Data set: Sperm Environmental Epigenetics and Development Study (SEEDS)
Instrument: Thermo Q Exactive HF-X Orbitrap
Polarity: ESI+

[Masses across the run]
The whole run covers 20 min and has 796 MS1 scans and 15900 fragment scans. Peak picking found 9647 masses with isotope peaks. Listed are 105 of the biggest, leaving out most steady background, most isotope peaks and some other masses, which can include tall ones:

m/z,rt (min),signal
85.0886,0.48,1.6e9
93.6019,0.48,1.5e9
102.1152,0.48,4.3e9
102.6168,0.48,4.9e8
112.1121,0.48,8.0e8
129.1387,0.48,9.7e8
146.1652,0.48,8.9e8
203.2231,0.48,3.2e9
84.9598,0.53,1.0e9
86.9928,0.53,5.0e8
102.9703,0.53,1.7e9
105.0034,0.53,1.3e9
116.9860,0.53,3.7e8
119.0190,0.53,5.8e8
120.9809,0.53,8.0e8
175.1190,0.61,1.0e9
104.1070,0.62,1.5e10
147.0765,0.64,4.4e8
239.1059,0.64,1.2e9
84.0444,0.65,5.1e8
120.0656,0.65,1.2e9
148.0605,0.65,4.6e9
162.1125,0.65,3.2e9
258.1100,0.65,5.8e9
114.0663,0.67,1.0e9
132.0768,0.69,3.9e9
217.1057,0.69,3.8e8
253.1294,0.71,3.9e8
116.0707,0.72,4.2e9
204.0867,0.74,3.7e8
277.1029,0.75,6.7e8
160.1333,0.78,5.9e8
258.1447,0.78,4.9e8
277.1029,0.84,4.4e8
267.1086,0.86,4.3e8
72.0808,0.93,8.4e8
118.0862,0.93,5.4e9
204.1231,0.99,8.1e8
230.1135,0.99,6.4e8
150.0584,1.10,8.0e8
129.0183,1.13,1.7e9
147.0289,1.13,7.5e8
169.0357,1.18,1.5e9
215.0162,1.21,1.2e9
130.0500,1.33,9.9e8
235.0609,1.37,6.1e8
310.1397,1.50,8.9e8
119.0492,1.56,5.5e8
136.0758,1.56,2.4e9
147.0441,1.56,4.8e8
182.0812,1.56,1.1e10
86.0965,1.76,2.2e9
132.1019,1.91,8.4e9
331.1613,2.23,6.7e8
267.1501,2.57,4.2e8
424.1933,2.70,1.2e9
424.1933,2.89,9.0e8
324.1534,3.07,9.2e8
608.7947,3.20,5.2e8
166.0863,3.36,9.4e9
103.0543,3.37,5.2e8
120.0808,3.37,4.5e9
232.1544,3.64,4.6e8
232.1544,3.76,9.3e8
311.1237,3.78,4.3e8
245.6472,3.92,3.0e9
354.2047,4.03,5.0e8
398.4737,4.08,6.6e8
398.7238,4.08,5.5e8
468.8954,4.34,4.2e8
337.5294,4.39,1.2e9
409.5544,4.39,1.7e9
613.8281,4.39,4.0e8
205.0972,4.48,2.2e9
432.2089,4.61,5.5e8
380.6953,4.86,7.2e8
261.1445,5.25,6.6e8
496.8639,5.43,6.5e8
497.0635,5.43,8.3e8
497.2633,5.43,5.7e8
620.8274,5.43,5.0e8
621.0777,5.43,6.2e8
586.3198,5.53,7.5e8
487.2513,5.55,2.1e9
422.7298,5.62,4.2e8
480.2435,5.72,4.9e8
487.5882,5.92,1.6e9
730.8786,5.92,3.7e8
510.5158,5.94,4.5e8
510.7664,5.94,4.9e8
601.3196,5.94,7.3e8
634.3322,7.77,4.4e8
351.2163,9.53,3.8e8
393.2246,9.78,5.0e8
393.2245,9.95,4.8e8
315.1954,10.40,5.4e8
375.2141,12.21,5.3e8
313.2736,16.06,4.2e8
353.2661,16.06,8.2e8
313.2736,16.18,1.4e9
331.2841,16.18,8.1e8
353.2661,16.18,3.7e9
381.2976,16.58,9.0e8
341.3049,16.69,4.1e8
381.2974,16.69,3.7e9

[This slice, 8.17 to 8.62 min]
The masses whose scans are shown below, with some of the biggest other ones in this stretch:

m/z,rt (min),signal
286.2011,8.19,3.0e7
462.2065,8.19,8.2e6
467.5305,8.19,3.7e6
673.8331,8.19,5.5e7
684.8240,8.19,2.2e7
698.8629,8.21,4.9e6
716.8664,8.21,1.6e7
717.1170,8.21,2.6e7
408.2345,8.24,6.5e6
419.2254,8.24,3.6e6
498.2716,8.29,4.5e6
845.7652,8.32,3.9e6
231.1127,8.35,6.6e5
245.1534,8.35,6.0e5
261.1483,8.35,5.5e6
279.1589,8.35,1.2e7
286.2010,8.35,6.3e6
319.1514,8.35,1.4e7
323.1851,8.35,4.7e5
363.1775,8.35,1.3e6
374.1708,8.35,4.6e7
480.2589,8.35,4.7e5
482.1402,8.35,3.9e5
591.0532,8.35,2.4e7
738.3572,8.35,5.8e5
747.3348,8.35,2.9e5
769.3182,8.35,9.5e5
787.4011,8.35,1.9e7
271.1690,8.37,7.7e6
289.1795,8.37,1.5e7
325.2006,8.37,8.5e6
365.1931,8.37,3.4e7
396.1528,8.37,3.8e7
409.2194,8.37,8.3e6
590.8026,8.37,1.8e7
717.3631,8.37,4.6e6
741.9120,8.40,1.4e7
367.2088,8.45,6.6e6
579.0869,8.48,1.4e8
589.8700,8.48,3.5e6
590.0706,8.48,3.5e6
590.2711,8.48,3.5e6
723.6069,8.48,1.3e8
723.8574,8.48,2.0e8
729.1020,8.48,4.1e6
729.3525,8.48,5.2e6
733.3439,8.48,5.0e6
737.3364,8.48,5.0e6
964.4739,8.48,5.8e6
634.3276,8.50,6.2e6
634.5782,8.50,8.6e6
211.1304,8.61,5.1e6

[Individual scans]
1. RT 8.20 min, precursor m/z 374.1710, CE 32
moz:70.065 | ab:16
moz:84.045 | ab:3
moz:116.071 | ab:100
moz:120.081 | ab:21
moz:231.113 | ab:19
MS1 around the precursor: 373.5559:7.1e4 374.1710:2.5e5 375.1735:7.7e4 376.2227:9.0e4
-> Peaks explained: 231.113 C13H15N2O2+, 120.081 C8H10N+, 116.071 C5H10NO2+, 70.065 C4H8N+. [M+H]+ of C19H23N3O5; a weak lead is O=C1CCC(C(=O)NC(Cc2ccccc2)C(=O)N2CCCC2C(=O)O)N1 or something close to it.

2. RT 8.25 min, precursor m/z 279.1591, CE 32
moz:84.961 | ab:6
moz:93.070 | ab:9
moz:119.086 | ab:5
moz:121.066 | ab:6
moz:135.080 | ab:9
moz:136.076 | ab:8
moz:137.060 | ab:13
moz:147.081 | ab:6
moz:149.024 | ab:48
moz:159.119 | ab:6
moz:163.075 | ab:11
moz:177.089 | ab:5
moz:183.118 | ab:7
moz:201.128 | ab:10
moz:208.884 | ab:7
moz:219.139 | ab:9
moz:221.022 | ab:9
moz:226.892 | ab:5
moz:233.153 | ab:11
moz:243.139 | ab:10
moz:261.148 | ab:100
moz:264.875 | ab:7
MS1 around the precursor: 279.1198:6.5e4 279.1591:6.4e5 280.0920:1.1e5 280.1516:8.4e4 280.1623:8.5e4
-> Assigned product ions: 261.148 C16H21O3+, 149.024 C8H5O3+. Ion formula C16H23O4+; adduct and structure open.

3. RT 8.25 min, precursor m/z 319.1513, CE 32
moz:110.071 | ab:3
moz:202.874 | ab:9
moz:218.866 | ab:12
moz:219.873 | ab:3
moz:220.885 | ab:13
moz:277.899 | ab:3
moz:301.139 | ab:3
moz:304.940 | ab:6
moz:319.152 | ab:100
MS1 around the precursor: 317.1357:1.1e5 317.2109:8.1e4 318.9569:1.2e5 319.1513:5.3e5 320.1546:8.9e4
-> Ion formula probably C16H24NaO5+. This scan alone may not settle the call.

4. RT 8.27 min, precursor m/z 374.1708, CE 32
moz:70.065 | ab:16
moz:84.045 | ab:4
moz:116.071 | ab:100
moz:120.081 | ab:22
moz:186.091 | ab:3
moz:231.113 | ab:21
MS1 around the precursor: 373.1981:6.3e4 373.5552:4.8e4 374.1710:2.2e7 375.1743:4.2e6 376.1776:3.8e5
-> Assigned product ions: 231.113 C13H15N2O2+, 120.081 C8H10N+, 116.071 C5H10NO2+, 84.045 C4H6NO+, 70.065 C4H8N+. [M+H]+ of C19H23N3O5; a weak lead is O=C1CCC(C(=O)NC(Cc2ccccc2)C(=O)N2CCCC2C(=O)O)N1 or something close to it.

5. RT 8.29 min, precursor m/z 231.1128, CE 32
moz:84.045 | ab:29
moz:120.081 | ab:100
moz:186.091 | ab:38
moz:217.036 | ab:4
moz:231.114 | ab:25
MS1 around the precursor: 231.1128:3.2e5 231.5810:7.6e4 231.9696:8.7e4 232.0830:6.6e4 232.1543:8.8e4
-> Comes out with scan 1, whose fragments include this mass, so it may be a piece formed before the scan. Going by this scan only: Ion formula C13H15N2O2+; adduct and structure open.

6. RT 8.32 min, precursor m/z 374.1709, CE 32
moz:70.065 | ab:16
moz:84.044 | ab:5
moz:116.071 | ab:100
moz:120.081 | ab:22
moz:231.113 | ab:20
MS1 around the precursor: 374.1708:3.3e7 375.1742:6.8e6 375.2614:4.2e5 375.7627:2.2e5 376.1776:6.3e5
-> [M+H]+ of C19H23N3O5; a weak lead is O=C1CCC(C(=O)NC(Cc2ccccc2)C(=O)N2CCCC2C(=O)O)N1 or something close to it.

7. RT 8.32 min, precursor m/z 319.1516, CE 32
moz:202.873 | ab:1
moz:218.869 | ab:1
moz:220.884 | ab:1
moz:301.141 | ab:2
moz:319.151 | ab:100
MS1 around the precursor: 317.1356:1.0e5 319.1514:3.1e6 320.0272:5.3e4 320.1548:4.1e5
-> Precursor loses H2O to 301.141. Ion C16H24NaO5+, likely [M+Na]+ of C16H24O5; structure open.

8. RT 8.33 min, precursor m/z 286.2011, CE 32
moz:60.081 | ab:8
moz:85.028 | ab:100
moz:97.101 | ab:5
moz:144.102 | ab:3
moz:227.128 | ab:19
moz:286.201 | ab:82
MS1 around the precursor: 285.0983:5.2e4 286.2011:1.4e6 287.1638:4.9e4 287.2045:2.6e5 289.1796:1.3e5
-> Ion formula C15H28NO4+; adduct and structure open. Class: Fatty Acyls.

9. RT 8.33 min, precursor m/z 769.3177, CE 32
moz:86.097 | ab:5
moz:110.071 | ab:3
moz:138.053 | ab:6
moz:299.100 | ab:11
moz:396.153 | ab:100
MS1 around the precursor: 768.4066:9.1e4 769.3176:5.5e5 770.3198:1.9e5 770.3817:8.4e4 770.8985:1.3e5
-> Appears at about the same time as scan 1, and the two masses fit one molecule, C19H23N3O5, as [M+H]+ there and [2M+Na]+ here. That would make the ion C38H46N6NaO10+.

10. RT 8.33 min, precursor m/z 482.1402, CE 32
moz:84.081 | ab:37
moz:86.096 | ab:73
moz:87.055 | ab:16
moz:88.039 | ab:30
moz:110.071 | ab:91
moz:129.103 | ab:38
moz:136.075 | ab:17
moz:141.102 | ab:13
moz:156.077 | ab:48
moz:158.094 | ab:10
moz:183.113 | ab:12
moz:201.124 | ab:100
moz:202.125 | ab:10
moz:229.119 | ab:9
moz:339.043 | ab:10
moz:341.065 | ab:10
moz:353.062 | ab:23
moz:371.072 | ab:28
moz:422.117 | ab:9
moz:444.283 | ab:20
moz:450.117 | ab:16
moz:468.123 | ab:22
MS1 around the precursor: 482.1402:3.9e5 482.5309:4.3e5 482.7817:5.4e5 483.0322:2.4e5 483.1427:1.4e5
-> Fragments with one fitting formula: 156.077 C6H10N3O2+, 129.103 C6H13N2O+, 110.071 C5H8N3+, 86.096 C5H12N+, 84.081 C5H10N+. Formula candidates: C20H24N3O11+ 0.49. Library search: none. The spectrum may be mixed.

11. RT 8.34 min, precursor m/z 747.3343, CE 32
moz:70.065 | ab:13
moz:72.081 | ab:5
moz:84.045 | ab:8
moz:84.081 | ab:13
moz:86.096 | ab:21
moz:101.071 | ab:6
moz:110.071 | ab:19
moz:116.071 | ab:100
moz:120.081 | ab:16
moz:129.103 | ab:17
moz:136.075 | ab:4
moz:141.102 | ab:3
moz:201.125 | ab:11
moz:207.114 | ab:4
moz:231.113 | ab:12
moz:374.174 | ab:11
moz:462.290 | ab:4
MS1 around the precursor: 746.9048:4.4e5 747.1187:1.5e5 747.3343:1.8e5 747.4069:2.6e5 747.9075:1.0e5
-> Appears at about the same time as scan 1, and together they fit one molecule, C19H23N3O5, as [M+H]+ there and [2M+H]+ here. The ion is then C38H47N6O10+.

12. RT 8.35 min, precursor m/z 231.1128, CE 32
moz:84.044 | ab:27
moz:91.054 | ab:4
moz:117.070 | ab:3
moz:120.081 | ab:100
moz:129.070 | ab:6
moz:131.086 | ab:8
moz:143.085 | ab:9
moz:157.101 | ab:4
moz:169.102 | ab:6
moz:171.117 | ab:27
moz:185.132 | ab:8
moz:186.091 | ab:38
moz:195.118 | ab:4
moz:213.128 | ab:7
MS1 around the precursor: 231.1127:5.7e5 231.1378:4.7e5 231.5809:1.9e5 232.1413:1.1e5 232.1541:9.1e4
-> Comes out with scan 1, which has this ion among its fragments, so it may be a piece formed before the scan. Going by this scan only: Ion formula C13H15N2O2+; adduct and structure open.
Candidates, with the chance of each:
4-amino-5-(2,3-dihydroindol-1-yl)-5-oxopentanoic acid, NC(CCC(=O)O)C(=O)N1CCc2ccccc21 as [M+H-H2O]+ 19%
3-(1,3-dihydroisoindol-2-yl)piperidine-2,6-dione, O=C1CCC(N2Cc3ccccc3C2)C(=O)N1 as [M+H]+ 8%
O=C1NC2CCC(=O)N2C1Cc1ccccc1 as [M+H]+ 7%
N-(2-hydroxy-2-phenylethyl)-5-oxopyrrolidine-2-carboxamide, O=C1CCC(C(=O)NCC(O)c2ccccc2)N1 as [M+H-H2O]+ 4%
none of these 62%

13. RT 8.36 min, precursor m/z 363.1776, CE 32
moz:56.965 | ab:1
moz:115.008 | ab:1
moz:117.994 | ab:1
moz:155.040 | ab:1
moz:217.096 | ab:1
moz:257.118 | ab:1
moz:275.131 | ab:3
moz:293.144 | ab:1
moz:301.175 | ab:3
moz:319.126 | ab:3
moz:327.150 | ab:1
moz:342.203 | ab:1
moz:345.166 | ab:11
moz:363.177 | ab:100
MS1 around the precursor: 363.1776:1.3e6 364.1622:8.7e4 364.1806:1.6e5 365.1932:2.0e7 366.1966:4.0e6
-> Precursor loses H2O to 345.166. Ion formula C18H28NaO6+; adduct and structure open. This scan alone may not settle the call.

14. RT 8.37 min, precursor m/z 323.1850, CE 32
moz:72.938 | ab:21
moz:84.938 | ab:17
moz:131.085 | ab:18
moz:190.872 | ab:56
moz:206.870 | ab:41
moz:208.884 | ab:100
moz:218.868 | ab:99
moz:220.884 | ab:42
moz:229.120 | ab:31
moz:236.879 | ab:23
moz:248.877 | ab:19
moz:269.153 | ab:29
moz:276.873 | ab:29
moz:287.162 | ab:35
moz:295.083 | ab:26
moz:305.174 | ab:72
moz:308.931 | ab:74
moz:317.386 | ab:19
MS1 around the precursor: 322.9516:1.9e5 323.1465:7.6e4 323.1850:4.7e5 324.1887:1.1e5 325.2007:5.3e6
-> Precursor loses H2O to 305.174, 3 H2O to 269.153. Ion formula probably C18H27O5+. Much of the strong signal is not assigned to this ion.

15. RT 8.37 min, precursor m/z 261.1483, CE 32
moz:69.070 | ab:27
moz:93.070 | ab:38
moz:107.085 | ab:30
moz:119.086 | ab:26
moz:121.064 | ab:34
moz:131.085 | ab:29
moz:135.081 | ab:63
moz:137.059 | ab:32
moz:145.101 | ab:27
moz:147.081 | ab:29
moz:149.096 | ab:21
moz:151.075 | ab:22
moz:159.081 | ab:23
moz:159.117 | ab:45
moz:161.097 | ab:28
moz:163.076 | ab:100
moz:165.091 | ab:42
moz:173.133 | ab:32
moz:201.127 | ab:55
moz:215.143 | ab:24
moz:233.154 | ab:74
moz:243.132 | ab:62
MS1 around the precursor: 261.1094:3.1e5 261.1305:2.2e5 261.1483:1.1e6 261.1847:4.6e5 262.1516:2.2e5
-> Elutes with scan 2, whose fragments include this mass, so it may be a piece broken off in the ion source. Going by this scan only: Precursor loses CO to 233.154, C2H4O2 to 201.127. Fragments with one fitting formula: 173.133 C13H17+, 159.117 C12H15+, 135.081 C9H11O+, 107.085 C8H11+, 93.070 C7H9+. No confident formula. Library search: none. The spectrum may be mixed.

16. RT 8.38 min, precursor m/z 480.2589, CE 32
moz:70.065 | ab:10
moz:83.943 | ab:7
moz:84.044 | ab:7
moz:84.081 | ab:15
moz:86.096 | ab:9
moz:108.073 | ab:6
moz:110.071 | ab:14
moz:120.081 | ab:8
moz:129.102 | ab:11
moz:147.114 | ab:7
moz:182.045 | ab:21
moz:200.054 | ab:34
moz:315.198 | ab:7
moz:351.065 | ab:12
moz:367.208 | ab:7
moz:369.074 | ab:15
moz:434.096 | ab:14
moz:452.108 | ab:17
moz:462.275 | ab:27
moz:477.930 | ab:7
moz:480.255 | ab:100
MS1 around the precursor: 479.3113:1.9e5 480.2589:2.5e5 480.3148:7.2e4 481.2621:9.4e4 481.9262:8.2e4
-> Fragments with one fitting formula: 129.102 C6H13N2O+, 110.071 C5H8N3+, 86.096 C5H12N+, 84.081 C5H10N+, 70.065 C4H8N+. No confident formula. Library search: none.

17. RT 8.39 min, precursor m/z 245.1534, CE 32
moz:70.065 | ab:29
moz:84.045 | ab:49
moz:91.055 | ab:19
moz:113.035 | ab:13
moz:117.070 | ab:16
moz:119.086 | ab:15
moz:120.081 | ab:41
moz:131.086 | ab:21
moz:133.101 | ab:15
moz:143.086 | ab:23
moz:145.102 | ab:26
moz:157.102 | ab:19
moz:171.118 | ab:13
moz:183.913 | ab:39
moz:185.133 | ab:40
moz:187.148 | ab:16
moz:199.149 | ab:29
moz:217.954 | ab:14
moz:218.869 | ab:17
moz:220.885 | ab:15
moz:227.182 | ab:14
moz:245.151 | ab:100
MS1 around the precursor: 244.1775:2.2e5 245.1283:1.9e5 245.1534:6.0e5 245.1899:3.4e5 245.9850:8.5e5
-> Precursor loses CH2O2 to 199.149, C2H4O2 to 185.133. Fragments with one fitting formula: 157.102 C12H13+, 145.102 C11H13+, 143.086 C11H11+, 131.086 C10H11+, 70.065 C4H8N+. No confident formula. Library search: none. The spectrum may be mixed.

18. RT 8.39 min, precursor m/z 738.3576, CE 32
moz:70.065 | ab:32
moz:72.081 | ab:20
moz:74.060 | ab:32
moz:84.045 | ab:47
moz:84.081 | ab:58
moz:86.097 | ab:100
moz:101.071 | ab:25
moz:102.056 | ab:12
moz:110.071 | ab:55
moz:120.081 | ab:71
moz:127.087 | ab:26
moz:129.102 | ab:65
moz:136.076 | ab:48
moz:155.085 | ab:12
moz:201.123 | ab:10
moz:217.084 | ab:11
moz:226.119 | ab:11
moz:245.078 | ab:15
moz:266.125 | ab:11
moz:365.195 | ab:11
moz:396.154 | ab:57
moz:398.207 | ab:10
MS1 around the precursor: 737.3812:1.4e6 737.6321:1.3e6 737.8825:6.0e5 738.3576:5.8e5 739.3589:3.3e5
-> Fragments with one fitting formula: 129.102 C6H13N2O+, 120.081 C8H10N+, 110.071 C5H8N3+, 86.097 C5H12N+, 84.081 C5H10N+. Formula candidates: C35H48N9O9+ 0.10. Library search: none. The spectrum may be mixed.

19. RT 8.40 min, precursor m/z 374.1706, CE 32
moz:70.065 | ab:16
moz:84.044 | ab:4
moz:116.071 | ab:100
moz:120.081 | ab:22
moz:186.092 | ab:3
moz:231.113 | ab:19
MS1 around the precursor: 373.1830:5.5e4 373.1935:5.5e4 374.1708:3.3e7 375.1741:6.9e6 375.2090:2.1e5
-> [M+H]+ of C19H23N3O5; a weak lead is O=C1CCC(C(=O)NC(Cc2ccccc2)C(=O)N2CCCC2C(=O)O)N1 or something close to it.

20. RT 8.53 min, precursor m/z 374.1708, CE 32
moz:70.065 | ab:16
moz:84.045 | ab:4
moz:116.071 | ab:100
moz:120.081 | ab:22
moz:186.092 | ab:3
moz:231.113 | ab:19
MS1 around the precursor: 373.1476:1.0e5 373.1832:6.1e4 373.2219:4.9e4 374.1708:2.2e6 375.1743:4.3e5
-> [M+H]+ of C19H23N3O5; a weak lead is O=C1CCC(C(=O)NC(Cc2ccccc2)C(=O)N2CCCC2C(=O)O)N1 or something close to it.

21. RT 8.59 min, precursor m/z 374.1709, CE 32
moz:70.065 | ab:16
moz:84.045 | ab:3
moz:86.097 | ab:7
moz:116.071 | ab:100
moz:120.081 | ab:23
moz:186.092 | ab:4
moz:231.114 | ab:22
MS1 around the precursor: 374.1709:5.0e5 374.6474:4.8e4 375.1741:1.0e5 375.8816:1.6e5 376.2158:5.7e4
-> Peaks explained: 231.114 C13H15N2O2+, 120.081 C8H10N+, 116.071 C5H10NO2+. [M+H]+ of C19H23N3O5; a weak lead is O=C1CCC(C(=O)NC(Cc2ccccc2)C(=O)N2CCCC2C(=O)O)N1 or something close to it.

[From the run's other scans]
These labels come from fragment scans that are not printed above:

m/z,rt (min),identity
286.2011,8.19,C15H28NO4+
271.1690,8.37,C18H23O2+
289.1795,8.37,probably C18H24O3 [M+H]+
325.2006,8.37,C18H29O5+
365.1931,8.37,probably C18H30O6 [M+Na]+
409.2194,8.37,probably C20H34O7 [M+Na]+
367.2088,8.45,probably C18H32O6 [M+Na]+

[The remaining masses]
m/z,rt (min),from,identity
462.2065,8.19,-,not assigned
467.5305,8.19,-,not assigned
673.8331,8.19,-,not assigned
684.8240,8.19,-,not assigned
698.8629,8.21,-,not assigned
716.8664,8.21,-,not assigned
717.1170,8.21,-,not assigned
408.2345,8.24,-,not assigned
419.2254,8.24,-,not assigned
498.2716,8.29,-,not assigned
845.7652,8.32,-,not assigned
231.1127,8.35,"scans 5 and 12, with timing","C13H15N2O2+, probably an in-source fragment of the molecule that gives 374.1708 (C19H23N3O5)"
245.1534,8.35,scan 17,not assigned
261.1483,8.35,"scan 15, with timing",probably an in-source fragment of the molecule that gives 279.1589 (C16H23O4+)
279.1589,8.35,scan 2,C16H23O4+
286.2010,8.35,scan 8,C15H28NO4+
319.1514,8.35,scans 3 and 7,probably C16H24O5 [M+Na]+
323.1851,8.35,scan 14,tentatively C18H27O5+ (the spectrum may be mixed)
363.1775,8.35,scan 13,probably C18H28NaO6+
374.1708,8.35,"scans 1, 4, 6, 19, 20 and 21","tentatively O=C1CCC(C(=O)NC(Cc2ccccc2)C(=O)N2CCCC2C(=O)O)N1 or an isomer, C19H23N3O5 [M+H]+"
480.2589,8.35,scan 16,not assigned
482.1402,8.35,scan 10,not assigned
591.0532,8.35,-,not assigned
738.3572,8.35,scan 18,not assigned
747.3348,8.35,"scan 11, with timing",probably [2M+H]+ of the molecule that gives 374.1708 (C19H23N3O5)
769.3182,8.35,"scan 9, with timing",probably [2M+Na]+ of the molecule that gives 374.1708 (C19H23N3O5)
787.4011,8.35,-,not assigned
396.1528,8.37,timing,probably [M+Na]+ of the molecule that gives 374.1708 (C19H23N3O5)
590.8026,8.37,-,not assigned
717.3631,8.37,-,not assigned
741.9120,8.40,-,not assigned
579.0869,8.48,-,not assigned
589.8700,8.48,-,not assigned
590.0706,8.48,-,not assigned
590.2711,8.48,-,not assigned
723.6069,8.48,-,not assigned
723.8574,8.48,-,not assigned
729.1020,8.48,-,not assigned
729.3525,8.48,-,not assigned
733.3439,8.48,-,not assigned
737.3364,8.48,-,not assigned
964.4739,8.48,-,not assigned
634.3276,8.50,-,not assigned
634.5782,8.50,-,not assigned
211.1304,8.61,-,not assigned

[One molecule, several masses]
- At 8.35 min, 5 masses probably come from one molecule, tentatively O=C1CCC(C(=O)NC(Cc2ccccc2)C(=O)N2CCCC2C(=O)O)N1 or an isomer (C19H23N3O5): 374.1708 [M+H]+, 396.1528 [M+Na]+, 747.3348 [2M+H]+, 769.3182 [2M+Na]+ and 231.1127 fragment.